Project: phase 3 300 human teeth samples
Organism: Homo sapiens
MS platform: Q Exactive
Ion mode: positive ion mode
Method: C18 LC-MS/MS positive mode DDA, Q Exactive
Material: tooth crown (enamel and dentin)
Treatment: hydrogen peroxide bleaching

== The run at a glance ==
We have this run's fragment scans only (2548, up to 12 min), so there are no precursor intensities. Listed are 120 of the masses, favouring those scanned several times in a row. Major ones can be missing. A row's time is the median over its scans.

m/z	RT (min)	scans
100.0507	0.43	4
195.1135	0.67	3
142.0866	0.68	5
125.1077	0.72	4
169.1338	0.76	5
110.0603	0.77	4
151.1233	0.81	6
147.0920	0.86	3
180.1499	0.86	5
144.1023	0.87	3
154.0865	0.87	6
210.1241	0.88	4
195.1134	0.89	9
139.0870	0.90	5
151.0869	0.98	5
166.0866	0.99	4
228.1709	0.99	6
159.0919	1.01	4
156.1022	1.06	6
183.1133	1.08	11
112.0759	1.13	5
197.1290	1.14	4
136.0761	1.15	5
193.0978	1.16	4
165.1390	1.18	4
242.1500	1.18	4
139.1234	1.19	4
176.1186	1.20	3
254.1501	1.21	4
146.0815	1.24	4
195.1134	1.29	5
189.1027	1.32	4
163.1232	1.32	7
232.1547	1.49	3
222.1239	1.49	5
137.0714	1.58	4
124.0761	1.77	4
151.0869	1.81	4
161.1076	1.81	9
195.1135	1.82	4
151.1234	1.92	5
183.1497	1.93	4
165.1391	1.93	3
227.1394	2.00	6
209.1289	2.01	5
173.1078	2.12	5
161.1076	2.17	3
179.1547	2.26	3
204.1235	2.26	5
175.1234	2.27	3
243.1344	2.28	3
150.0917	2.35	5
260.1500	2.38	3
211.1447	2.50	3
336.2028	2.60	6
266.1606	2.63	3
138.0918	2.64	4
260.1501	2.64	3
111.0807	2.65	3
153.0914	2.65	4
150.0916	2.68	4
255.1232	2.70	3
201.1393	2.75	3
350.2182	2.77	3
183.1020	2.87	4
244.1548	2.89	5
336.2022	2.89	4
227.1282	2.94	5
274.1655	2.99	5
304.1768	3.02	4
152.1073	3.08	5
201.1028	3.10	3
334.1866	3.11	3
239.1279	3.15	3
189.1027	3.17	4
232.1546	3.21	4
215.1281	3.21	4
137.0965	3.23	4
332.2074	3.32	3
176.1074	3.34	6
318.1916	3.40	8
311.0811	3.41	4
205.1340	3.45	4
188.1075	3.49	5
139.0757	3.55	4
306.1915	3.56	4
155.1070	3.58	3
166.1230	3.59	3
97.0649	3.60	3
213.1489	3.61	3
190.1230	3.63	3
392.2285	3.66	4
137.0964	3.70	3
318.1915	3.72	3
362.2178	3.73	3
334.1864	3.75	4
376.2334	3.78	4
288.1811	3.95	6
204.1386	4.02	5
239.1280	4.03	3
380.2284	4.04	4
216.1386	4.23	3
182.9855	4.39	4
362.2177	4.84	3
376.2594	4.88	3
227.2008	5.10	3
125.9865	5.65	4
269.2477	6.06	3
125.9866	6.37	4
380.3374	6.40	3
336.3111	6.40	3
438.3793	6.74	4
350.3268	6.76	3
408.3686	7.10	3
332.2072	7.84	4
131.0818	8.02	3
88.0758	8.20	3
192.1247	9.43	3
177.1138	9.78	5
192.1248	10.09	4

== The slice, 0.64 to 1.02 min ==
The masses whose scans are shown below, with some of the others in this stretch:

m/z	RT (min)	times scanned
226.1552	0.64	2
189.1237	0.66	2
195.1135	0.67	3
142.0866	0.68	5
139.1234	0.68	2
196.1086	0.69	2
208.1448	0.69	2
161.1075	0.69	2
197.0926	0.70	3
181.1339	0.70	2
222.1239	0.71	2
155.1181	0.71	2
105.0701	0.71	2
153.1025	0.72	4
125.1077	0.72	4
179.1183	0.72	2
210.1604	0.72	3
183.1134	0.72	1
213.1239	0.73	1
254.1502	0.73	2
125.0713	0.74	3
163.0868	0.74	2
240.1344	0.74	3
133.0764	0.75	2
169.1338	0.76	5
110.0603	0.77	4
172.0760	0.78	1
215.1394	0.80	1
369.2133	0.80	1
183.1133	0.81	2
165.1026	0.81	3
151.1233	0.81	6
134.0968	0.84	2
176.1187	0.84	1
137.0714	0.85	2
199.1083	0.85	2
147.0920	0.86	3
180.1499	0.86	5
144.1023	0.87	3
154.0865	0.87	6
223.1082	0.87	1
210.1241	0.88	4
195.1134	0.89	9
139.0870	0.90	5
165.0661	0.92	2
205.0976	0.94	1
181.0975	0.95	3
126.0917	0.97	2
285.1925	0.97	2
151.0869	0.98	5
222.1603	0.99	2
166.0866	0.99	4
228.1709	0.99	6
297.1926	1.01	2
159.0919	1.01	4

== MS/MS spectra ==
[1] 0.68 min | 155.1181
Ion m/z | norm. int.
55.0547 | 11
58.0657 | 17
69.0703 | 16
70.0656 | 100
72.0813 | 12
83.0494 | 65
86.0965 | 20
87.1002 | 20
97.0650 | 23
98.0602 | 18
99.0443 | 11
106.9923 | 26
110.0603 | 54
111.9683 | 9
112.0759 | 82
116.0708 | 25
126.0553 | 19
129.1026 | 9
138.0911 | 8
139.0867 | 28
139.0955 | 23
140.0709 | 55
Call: Ion formula C8H15N2O+; adduct and structure open.
Peaks:
m/z 139.0867 C7H11N2O+ (loss of CH4)
m/z 138.0911 C8H12NO+ (loss of NH3)
m/z 129.1026 C6H13N2O+ (loss of C2H2)
m/z 112.0759 C6H10NO+ (loss of C2H5N)
m/z 110.0603 C6H8NO+ (loss of C2H7N)
m/z 98.0602 C5H8NO+ (loss of C3H7N)
m/z 97.0650 C6H9O+ (loss of C2H6N2)
m/z 86.0965 C5H12N+ (loss of C3H3NO)
m/z 83.0494 C5H7O+ (loss of C3H8N2)
m/z 72.0813 C4H10N+ (loss of C4H5NO)
m/z 70.0656 C4H8N+ (loss of C4H7NO)
m/z 69.0703 C5H9+ (loss of C3H6N2O)
m/z 58.0657 C3H8N+ (loss of C5H7NO)
m/z 55.0547 C4H7+

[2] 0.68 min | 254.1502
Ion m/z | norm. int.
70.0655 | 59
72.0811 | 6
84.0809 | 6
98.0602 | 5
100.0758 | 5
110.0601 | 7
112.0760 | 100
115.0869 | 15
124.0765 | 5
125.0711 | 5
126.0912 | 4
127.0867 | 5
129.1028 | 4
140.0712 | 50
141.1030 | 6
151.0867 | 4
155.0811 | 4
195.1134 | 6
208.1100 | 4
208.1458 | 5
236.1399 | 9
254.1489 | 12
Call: Likely formula C12H19N3O3 ([M+H]+, ion C12H20N3O3+). Class: Carboxylic acids and derivatives.
Peaks:
m/z 254.1489 C12H20N3O3+ precursor
m/z 236.1399 C12H18N3O2+ (loss of H2O)
m/z 208.1458 C11H18N3O+ (loss of CH2O2)
m/z 195.1134 C10H15N2O2+ (loss of C2H5NO)
m/z 155.0811 C7H11N2O2+ (loss of C5H9NO)
m/z 151.0867 C8H11N2O+
m/z 141.1030 C7H13N2O+
m/z 140.0712 C7H10NO2+
m/z 129.1028 C6H13N2O+
m/z 127.0867 C6H11N2O+
m/z 126.0912 C7H12NO+
m/z 125.0711 C6H9N2O+
m/z 124.0765 C7H10NO+
m/z 115.0869 C5H11N2O+
m/z 112.0760 C6H10NO+
m/z 110.0601 C6H8NO+
m/z 100.0758 C5H10NO+
m/z 98.0602 C5H8NO+
m/z 84.0809 C5H10N+
m/z 72.0811 C4H10N+
m/z 70.0655 C4H8N+
Candidates for C12H19N3O3 [M+H]+, with the chance of each:
CC(=O)N1CCCC1C(=O)N1CCCC1C(N)=O, p=0.49
CC=C(NC(=O)C1CCCN1C(C)=O)C(=O)NC, p=0.03
none of these, p=0.48

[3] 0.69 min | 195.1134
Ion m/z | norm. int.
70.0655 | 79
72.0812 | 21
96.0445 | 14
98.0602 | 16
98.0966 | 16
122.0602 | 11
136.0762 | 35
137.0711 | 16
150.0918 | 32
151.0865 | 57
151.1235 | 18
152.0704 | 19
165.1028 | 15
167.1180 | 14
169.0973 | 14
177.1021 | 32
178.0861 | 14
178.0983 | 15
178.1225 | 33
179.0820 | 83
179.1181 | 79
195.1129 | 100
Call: Ion formula C10H15N2O2+; adduct and structure open.
Peaks:
m/z 195.1129 C10H15N2O2+ precursor
m/z 179.0820 C9H11N2O2+ (loss of CH4)
m/z 178.0861 C10H12NO2+ (loss of NH3)
m/z 177.1021 C10H13N2O+ (loss of H2O)
m/z 169.0973 C8H13N2O2+ (loss of C2H2)
m/z 167.1180 C9H15N2O+ (loss of CO)
m/z 165.1028 C9H13N2O+ (loss of CH2O)
m/z 152.0704 C8H10NO2+ (loss of C2H5N)
m/z 151.1235 C9H15N2+ (loss of CO2)
m/z 151.0865 C8H11N2O+ (loss of C2H4O)
m/z 150.0918 C9H12NO+ (loss of CH3NO)
m/z 137.0711 C7H9N2O+ (loss of C3H6O)
m/z 136.0762 C8H10NO+ (loss of C2H5NO)
m/z 122.0602 C7H8NO+ (loss of C3H7NO)
m/z 98.0966 C6H12N+ (loss of C4H3NO2)
m/z 98.0602 C5H8NO+ (loss of C5H7NO)
m/z 96.0445 C5H6NO+ (loss of C5H9NO)
m/z 72.0812 C4H10N+
m/z 70.0655 C4H8N+

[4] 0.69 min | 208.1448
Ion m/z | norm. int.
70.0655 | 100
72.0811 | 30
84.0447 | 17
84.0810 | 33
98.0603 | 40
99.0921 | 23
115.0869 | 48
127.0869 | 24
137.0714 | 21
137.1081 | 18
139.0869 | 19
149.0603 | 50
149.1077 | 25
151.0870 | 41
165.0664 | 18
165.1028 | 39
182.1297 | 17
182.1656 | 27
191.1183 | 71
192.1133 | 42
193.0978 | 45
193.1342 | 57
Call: Ion formula probably C11H18N3O+.
Peaks:
m/z 192.1133 C10H14N3O+ (loss of CH4)
m/z 191.1183 C11H15N2O+ (loss of NH3)
m/z 182.1297 C9H16N3O+ (loss of C2H2)
m/z 165.1028 C9H13N2O+ (loss of C2H5N)
m/z 151.0870 C8H11N2O+ (loss of C3H7N)
m/z 149.1077 C9H13N2+ (loss of C2H5NO)
m/z 139.0869 C7H11N2O+ (loss of C4H7N)
m/z 137.1081 C8H13N2+ (loss of C3H5NO)
m/z 137.0714 C7H9N2O+ (loss of C4H9N)
m/z 127.0869 C6H11N2O+ (loss of C5H7N)
m/z 115.0869 C5H11N2O+ (loss of C6H7N)
m/z 99.0921 C5H11N2+
m/z 98.0603 C5H8NO+
m/z 84.0810 C5H10N+
m/z 84.0447 C4H6NO+
m/z 72.0811 C4H10N+
m/z 70.0655 C4H8N+

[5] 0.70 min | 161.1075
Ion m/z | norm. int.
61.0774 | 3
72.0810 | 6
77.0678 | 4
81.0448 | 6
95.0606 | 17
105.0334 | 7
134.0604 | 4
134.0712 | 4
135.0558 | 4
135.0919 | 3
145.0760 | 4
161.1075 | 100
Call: Ion formula C10H13N2+; adduct and structure open.
Peaks:
m/z 161.1075 C10H13N2+ precursor
m/z 145.0760 C9H9N2+ (loss of CH4)
m/z 135.0919 C8H11N2+ (loss of C2H2)
m/z 95.0606 C5H7N2+ (loss of C5H6)
m/z 81.0448 C4H5N2+ (loss of C6H8)
m/z 72.0810 C4H10N+ (loss of C6H3N)
Candidates for C10H14N2O [M+H-H2O]+, with the chance of each:
Nikethamide, CCN(CC)C(=O)c1cccnc1, p=0.28
N-(3-aminopropyl)benzamide, NCCCNC(=O)c1ccccc1, p=0.06
none of these, p=0.66

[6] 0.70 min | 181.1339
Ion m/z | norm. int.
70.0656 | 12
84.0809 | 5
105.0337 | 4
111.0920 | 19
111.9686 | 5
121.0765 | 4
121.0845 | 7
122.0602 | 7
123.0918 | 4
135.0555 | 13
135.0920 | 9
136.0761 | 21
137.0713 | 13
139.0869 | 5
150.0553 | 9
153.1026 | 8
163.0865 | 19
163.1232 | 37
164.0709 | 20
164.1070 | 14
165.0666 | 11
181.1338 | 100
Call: Ion formula C10H17N2O+; adduct and structure open.
Peaks:
m/z 181.1338 C10H17N2O+ precursor
m/z 164.1070 C10H14NO+ (loss of NH3)
m/z 163.1232 C10H15N2+ (loss of H2O)
m/z 153.1026 C8H13N2O+ (loss of C2H4)
m/z 139.0869 C7H11N2O+ (loss of C3H6)
m/z 137.0713 C7H9N2O+ (loss of C3H8)
m/z 136.0761 C8H10NO+ (loss of C2H7N)
m/z 135.0920 C8H11N2+ (loss of C2H6O)
m/z 123.0918 C7H11N2+ (loss of C3H6O)
m/z 122.0602 C7H8NO+ (loss of C3H9N)
m/z 121.0765 C7H9N2+ (loss of C3H8O)
m/z 111.0920 C6H11N2+ (loss of C4H6O)
m/z 84.0809 C5H10N+ (loss of C5H7NO)
m/z 70.0656 C4H8N+

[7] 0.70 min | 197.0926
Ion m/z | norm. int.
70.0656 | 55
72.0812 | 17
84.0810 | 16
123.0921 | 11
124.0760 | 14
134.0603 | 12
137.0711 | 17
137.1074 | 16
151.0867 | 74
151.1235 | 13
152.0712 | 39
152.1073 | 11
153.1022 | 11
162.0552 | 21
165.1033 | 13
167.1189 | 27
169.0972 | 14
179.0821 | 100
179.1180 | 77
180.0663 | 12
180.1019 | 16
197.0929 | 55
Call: Ion formula C9H13N2O3+; adduct and structure open.
Peaks:
m/z 197.0929 C9H13N2O3+ precursor
m/z 180.0663 C9H10NO3+ (loss of NH3)
m/z 179.0821 C9H11N2O2+ (loss of H2O)
m/z 169.0972 C8H13N2O2+ (loss of CO)
m/z 162.0552 C9H8NO2+ (loss of H2O + NH3)
m/z 153.1022 C8H13N2O+ (loss of CO2)
m/z 152.0712 C8H10NO2+ (loss of CH3NO)
m/z 151.0867 C8H11N2O+ (loss of CH2O2)
m/z 137.0711 C7H9N2O+ (loss of C2H4O2)
m/z 134.0603 C8H8NO+ (loss of CH5NO2)
m/z 124.0760 C7H10NO+ (loss of C2H3NO2)
m/z 123.0921 C7H11N2+ (loss of C2H2O3)
m/z 84.0810 C5H10N+
m/z 72.0812 C4H10N+
m/z 70.0656 C4H8N+

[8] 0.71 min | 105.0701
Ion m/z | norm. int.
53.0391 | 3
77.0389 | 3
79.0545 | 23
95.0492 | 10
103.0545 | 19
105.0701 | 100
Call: Ion formula C8H9+; adduct and structure open.
Peaks:
m/z 105.0701 C8H9+ precursor
m/z 79.0545 C6H7+ (loss of C2H2)
m/z 77.0389 C6H5+ (loss of C2H4)
m/z 53.0391 C4H5+ (loss of C4H4)

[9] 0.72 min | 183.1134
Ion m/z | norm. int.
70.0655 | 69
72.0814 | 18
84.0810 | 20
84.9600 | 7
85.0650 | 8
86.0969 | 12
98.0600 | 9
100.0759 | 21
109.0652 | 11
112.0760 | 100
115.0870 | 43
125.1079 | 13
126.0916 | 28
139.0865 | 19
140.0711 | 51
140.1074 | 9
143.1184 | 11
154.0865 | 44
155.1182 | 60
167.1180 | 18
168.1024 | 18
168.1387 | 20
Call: Ion formula probably C9H15N2O2+.
Peaks:
m/z 155.1182 C8H15N2O+ (loss of CO)
m/z 154.0865 C8H12NO2+ (loss of CH3N)
m/z 140.1074 C8H14NO+ (loss of HNCO)
m/z 140.0711 C7H10NO2+ (loss of C2H5N)
m/z 139.0865 C7H11N2O+ (loss of C2H4O)
m/z 126.0916 C7H12NO+ (loss of C2H3NO)
m/z 125.1079 C7H13N2+ (loss of C2H2O2)
m/z 115.0870 C5H11N2O+ (loss of C4H4O)
m/z 112.0760 C6H10NO+ (loss of C3H5NO)
m/z 109.0652 C7H9O+ (loss of C2H6N2O)
m/z 100.0759 C5H10NO+ (loss of C4H5NO)
m/z 98.0600 C5H8NO+ (loss of C4H7NO)
m/z 86.0969 C5H12N+ (loss of C4H3NO2)
m/z 85.0650 C5H9O+ (loss of C4H6N2O)
m/z 84.0810 C5H10N+ (loss of C4H5NO2)
m/z 72.0814 C4H10N+
m/z 70.0655 C4H8N+

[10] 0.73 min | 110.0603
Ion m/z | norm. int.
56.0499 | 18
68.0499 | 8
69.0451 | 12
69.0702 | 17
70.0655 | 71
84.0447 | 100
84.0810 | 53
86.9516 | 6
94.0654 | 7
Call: Ion formula C6H8NO+; adduct and structure open.
Peaks:
m/z 84.0447 C4H6NO+ (loss of C2H2)
m/z 68.0499 C4H6N+ (loss of C2H2O)
m/z 56.0499 C3H6N+ (loss of C3H2O)

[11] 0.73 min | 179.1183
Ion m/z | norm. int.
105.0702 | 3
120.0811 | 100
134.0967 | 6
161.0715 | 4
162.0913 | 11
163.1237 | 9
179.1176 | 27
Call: Ion formula C10H15N2O+; adduct and structure open. Possibly formed in the source.
Peaks:
m/z 179.1176 C10H15N2O+ precursor
m/z 162.0913 C10H12NO+ (loss of NH3)
m/z 134.0967 C9H12N+ (loss of CH3NO)
m/z 120.0811 C8H10N+ (loss of C2H5NO)

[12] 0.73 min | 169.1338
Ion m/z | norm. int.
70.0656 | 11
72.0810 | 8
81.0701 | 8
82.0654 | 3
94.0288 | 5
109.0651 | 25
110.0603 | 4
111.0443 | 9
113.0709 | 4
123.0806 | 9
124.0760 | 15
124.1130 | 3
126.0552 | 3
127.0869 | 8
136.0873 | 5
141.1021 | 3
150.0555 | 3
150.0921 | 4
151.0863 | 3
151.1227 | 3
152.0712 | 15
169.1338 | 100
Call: Ion formula C9H17N2O+; adduct and structure open. Possibly formed in the source.
Peaks:
m/z 169.1338 C9H17N2O+ precursor
m/z 151.1227 C9H15N2+ (loss of H2O)
m/z 141.1021 C7H13N2O+ (loss of C2H4)
m/z 127.0869 C6H11N2O+ (loss of C3H6)
m/z 124.1130 C8H14N+ (loss of CH3NO)
m/z 124.0760 C7H10NO+ (loss of C2H7N)
m/z 123.0806 C8H11O+ (loss of CH6N2)
m/z 113.0709 C5H9N2O+ (loss of C4H8)
m/z 110.0603 C6H8NO+ (loss of C3H9N)
m/z 109.0651 C7H9O+ (loss of C2H8N2)
m/z 82.0654 C5H8N+ (loss of C4H9NO)
m/z 81.0701 C6H9+ (loss of C3H8N2O)
m/z 72.0810 C4H10N+ (loss of C5H7NO)
m/z 70.0656 C4H8N+ (loss of C5H9NO)

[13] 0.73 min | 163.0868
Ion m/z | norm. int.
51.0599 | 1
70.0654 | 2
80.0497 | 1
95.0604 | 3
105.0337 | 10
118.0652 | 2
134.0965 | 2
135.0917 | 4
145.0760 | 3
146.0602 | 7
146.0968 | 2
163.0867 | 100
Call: Ion formula C9H11N2O+; adduct and structure open.
Peaks:
m/z 163.0867 C9H11N2O+ precursor
m/z 146.0602 C9H8NO+ (loss of NH3)
m/z 145.0760 C9H9N2+ (loss of H2O)
m/z 135.0917 C8H11N2+ (loss of CO)
m/z 118.0652 C8H8N+ (loss of CH3NO)
m/z 105.0337 C7H5O+ (loss of C2H6N2)
m/z 95.0604 C5H7N2+ (loss of C4H4O)
m/z 80.0497 C5H6N+ (loss of C4H5NO)
m/z 70.0654 C4H8N+ (loss of C5H3NO)

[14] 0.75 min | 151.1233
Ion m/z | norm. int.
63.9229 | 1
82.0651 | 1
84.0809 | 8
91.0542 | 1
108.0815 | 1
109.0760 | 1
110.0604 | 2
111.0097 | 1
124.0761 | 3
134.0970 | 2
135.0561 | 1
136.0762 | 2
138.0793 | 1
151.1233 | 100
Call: Ion formula C9H15N2+; adduct and structure open.
Peaks:
m/z 151.1233 C9H15N2+ precursor
m/z 134.0970 C9H12N+ (loss of NH3)
m/z 109.0760 C6H9N2+ (loss of C3H6)
m/z 108.0815 C7H10N+ (loss of C2H5N)
m/z 91.0542 C7H7+ (loss of C2H8N2)
m/z 84.0809 C5H10N+ (loss of C4H5N)
m/z 82.0651 C5H8N+ (loss of C4H7N)

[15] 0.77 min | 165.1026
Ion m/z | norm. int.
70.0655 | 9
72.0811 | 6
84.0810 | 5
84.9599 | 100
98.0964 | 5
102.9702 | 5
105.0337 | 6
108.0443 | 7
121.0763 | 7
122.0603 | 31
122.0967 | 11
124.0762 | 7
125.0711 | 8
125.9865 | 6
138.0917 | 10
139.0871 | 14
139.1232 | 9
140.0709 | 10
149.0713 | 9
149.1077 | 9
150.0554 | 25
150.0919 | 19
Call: Ion formula probably C9H13N2O+. Much of the strong signal is not assigned to this ion.

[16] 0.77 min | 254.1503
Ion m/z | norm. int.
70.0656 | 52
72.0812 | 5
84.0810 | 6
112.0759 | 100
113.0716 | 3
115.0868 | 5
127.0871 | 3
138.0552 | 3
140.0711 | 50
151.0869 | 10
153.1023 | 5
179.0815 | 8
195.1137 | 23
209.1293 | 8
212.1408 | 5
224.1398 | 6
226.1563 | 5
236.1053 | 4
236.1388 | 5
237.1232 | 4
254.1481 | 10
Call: Likely formula C12H19N3O3 ([M+H]+, ion C12H20N3O3+). Class: Carboxylic acids and derivatives.
Peaks:
m/z 254.1481 C12H20N3O3+ precursor
m/z 226.1563 C11H20N3O2+ (loss of CO)
m/z 224.1398 C11H18N3O2+ (loss of CH2O)
m/z 209.1293 C11H17N2O2+ (loss of CH3NO)
m/z 195.1137 C10H15N2O2+ (loss of C2H5NO)
m/z 179.0815 C9H11N2O2+ (loss of C3H9NO)
m/z 153.1023 C8H13N2O+
m/z 151.0869 C8H11N2O+
m/z 140.0711 C7H10NO2+
m/z 115.0868 C5H11N2O+
m/z 112.0759 C6H10NO+
m/z 84.0810 C5H10N+
m/z 72.0812 C4H10N+
m/z 70.0656 C4H8N+
Candidates for C12H19N3O3 [M+H]+, with the chance of each:
CC(=O)N1CCCC1C(=O)N1CCCC1C(N)=O, p=0.49
CC=C(NC(=O)C1CCCN1C(C)=O)C(=O)NC, p=0.03
none of these, p=0.48

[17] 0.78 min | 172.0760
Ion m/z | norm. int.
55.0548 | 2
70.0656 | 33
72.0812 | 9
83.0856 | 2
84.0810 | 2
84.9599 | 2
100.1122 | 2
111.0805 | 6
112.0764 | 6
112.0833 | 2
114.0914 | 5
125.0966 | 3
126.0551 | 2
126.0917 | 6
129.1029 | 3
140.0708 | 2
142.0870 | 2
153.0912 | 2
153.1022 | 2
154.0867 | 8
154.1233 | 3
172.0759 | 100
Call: Ion formula probably C11H10NO+. Another ion of the same compound would help confirm this.

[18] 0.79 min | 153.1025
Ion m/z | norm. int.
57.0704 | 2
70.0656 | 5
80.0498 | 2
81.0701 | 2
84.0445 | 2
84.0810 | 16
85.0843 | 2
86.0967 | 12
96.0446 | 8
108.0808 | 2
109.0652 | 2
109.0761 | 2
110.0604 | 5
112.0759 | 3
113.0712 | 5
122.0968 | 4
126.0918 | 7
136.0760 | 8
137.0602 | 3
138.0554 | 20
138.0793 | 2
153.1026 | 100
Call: Likely formula C8H12N2O ([M+H]+, ion C8H13N2O+).
Peaks:
m/z 153.1026 C8H13N2O+ precursor
m/z 136.0760 C8H10NO+ (loss of NH3)
m/z 126.0918 C7H12NO+ (loss of HCN)
m/z 113.0712 C5H9N2O+ (loss of C3H4)
m/z 112.0759 C6H10NO+ (loss of C2H3N)
m/z 110.0604 C6H8NO+ (loss of C2H5N)
m/z 109.0761 C6H9N2+ (loss of C2H4O)
m/z 109.0652 C7H9O+ (loss of CH4N2)
m/z 108.0808 C7H10N+ (loss of CH3NO)
m/z 96.0446 C5H6NO+ (loss of C3H7N)
m/z 86.0967 C5H12N+ (loss of C3HNO)
m/z 84.0810 C5H10N+ (loss of C3H3NO)
m/z 84.0445 C4H6NO+ (loss of C4H7N)
m/z 81.0701 C6H9+ (loss of C2H4N2O)
m/z 80.0498 C5H6N+ (loss of C3H7NO)
m/z 70.0656 C4H8N+ (loss of C4H5NO)
m/z 57.0704 C4H9+ (loss of C4H4N2O)

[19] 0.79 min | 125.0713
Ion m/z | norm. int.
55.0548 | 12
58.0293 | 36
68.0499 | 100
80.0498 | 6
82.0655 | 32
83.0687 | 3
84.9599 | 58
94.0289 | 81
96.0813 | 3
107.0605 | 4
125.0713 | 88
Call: Likely formula C6H8N2O ([M+H]+, ion C6H9N2O+).
Peaks:
m/z 125.0713 C6H9N2O+ precursor
m/z 107.0605 C6H7N2+ (loss of H2O)
m/z 94.0289 C5H4NO+ (loss of CH5N)
m/z 82.0655 C5H8N+ (loss of HNCO)
m/z 80.0498 C5H6N+ (loss of CH3NO)
m/z 68.0499 C4H6N+ (loss of C2H3NO)
m/z 58.0293 C2H4NO+ (loss of C4H5N)
m/z 55.0548 C4H7+ (loss of C2H2N2O)
Candidates for C6H8N2O [M+H]+, with the chance of each:
N-methyl-1H-pyrrole-2-carboxamide, CNC(=O)c1ccc[nH]1, p=0.31
none of these, p=0.69

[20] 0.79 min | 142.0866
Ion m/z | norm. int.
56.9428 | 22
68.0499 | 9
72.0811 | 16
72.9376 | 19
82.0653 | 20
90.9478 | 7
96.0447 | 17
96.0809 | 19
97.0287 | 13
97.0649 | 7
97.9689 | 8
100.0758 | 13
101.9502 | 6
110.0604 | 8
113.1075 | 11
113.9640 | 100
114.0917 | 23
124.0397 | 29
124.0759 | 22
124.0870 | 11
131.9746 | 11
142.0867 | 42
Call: Likely formula C7H11NO2 ([M+H]+, ion C7H12NO2+).

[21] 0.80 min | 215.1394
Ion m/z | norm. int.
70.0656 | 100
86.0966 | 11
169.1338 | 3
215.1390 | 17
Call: [M+H]+ of C10H18N2O3; probably H-Pro-Val-OH, CC(C)C(NC(=O)C1CCCN1)C(=O)O or a near isomer. Class: Carboxylic acids and derivatives.
Peaks:
m/z 215.1390 C10H19N2O3+ precursor
m/z 86.0966 C5H12N+
m/z 70.0656 C4H8N+

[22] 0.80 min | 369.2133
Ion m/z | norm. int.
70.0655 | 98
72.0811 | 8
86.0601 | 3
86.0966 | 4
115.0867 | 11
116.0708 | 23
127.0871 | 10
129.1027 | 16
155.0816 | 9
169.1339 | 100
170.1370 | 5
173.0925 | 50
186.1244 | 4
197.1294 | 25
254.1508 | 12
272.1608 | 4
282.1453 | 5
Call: [M+H]+ of C17H28N4O5; probably Pro-Val-Gly-Pro, CC(C)C(NC(=O)C1CCCN1)C(=O)NCC(=O)N1CCCC1C(=O)O or a near isomer. Class: Polypeptides.
Peaks:
m/z 282.1453 C13H20N3O4+ (loss of C4H9NO)
m/z 254.1508 C12H20N3O3+
m/z 197.1294 C10H17N2O2+
m/z 173.0925 C7H13N2O3+
m/z 169.1339 C9H17N2O+
m/z 155.0816 C7H11N2O2+
m/z 129.1027 C6H13N2O+
m/z 127.0871 C6H11N2O+
m/z 116.0708 C5H10NO2+
m/z 115.0867 C5H11N2O+
m/z 72.0811 C4H10N+
m/z 70.0655 C4H8N+

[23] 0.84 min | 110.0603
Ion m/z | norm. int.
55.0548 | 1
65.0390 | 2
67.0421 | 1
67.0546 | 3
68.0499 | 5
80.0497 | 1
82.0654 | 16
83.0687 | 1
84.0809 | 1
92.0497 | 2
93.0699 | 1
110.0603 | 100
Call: Ion formula C6H8NO+; adduct and structure open. This scan alone may not settle the call.
Peaks:
m/z 110.0603 C6H8NO+ precursor
m/z 92.0497 C6H6N+ (loss of H2O)
m/z 82.0654 C5H8N+ (loss of CO)
m/z 80.0497 C5H6N+ (loss of CH2O)
m/z 68.0499 C4H6N+ (loss of C2H2O)
m/z 67.0546 C5H7+ (loss of HNCO)
m/z 65.0390 C5H5+ (loss of CH3NO)
m/z 55.0548 C4H7+ (loss of C2HNO)

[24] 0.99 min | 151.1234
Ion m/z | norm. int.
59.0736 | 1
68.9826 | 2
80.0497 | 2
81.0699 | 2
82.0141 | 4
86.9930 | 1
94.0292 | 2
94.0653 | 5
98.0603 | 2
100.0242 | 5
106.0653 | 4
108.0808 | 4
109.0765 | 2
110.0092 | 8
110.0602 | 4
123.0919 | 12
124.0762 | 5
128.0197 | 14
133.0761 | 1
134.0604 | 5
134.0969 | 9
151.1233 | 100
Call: Ion formula C9H15N2+; adduct and structure open.

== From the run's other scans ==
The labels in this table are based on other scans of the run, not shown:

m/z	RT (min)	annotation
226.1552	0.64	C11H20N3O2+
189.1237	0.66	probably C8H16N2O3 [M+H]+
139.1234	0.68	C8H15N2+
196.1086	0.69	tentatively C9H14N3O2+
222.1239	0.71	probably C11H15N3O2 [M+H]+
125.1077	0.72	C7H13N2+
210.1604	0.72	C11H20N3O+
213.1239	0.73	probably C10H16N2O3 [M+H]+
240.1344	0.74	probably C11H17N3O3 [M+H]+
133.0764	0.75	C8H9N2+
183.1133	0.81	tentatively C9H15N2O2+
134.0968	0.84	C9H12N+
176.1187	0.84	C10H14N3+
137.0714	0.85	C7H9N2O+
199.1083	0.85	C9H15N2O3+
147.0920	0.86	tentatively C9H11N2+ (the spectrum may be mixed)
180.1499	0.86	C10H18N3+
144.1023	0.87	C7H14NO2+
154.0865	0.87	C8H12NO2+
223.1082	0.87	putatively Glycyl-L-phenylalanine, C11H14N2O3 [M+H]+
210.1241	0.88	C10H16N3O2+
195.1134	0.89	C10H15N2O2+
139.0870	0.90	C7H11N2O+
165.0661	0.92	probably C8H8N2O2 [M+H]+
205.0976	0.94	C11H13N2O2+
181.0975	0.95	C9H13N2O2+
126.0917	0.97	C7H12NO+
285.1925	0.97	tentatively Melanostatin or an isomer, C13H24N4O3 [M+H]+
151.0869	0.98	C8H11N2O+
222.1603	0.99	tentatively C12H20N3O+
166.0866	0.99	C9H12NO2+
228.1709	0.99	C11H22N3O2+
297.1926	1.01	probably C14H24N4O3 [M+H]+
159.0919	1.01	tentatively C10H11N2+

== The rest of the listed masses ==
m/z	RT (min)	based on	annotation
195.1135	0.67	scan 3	C10H15N2O2+
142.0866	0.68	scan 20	probably C7H11NO2 [M+H]+
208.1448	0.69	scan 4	tentatively C11H18N3O+
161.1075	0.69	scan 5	C10H13N2+
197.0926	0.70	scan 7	C9H13N2O3+
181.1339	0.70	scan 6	C10H17N2O+
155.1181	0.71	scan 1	C8H15N2O+
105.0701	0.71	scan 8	C8H9+
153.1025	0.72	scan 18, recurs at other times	probably C8H12N2O [M+H]+ (perhaps background, or a peak's tail)
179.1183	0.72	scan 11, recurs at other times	C10H15N2O+ (perhaps background, or a peak's tail)
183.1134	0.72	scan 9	tentatively C9H15N2O2+
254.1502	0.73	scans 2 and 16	probably C12H19N3O3 [M+H]+
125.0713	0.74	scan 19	probably C6H8N2O [M+H]+
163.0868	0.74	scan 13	C9H11N2O+
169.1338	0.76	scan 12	C9H17N2O+
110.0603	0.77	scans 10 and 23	C6H8NO+
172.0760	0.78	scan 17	tentatively C11H10NO+
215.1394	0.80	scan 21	likely H-Pro-Val-OH or an isomer, C10H18N2O3 [M+H]+
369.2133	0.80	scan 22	likely Pro-Val-Gly-Pro or an isomer, C17H28N4O5 [M+H]+
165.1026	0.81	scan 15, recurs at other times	tentatively C9H13N2O+ (the spectrum may be mixed) (perhaps background, or a peak's tail)
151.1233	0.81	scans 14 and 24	C9H15N2+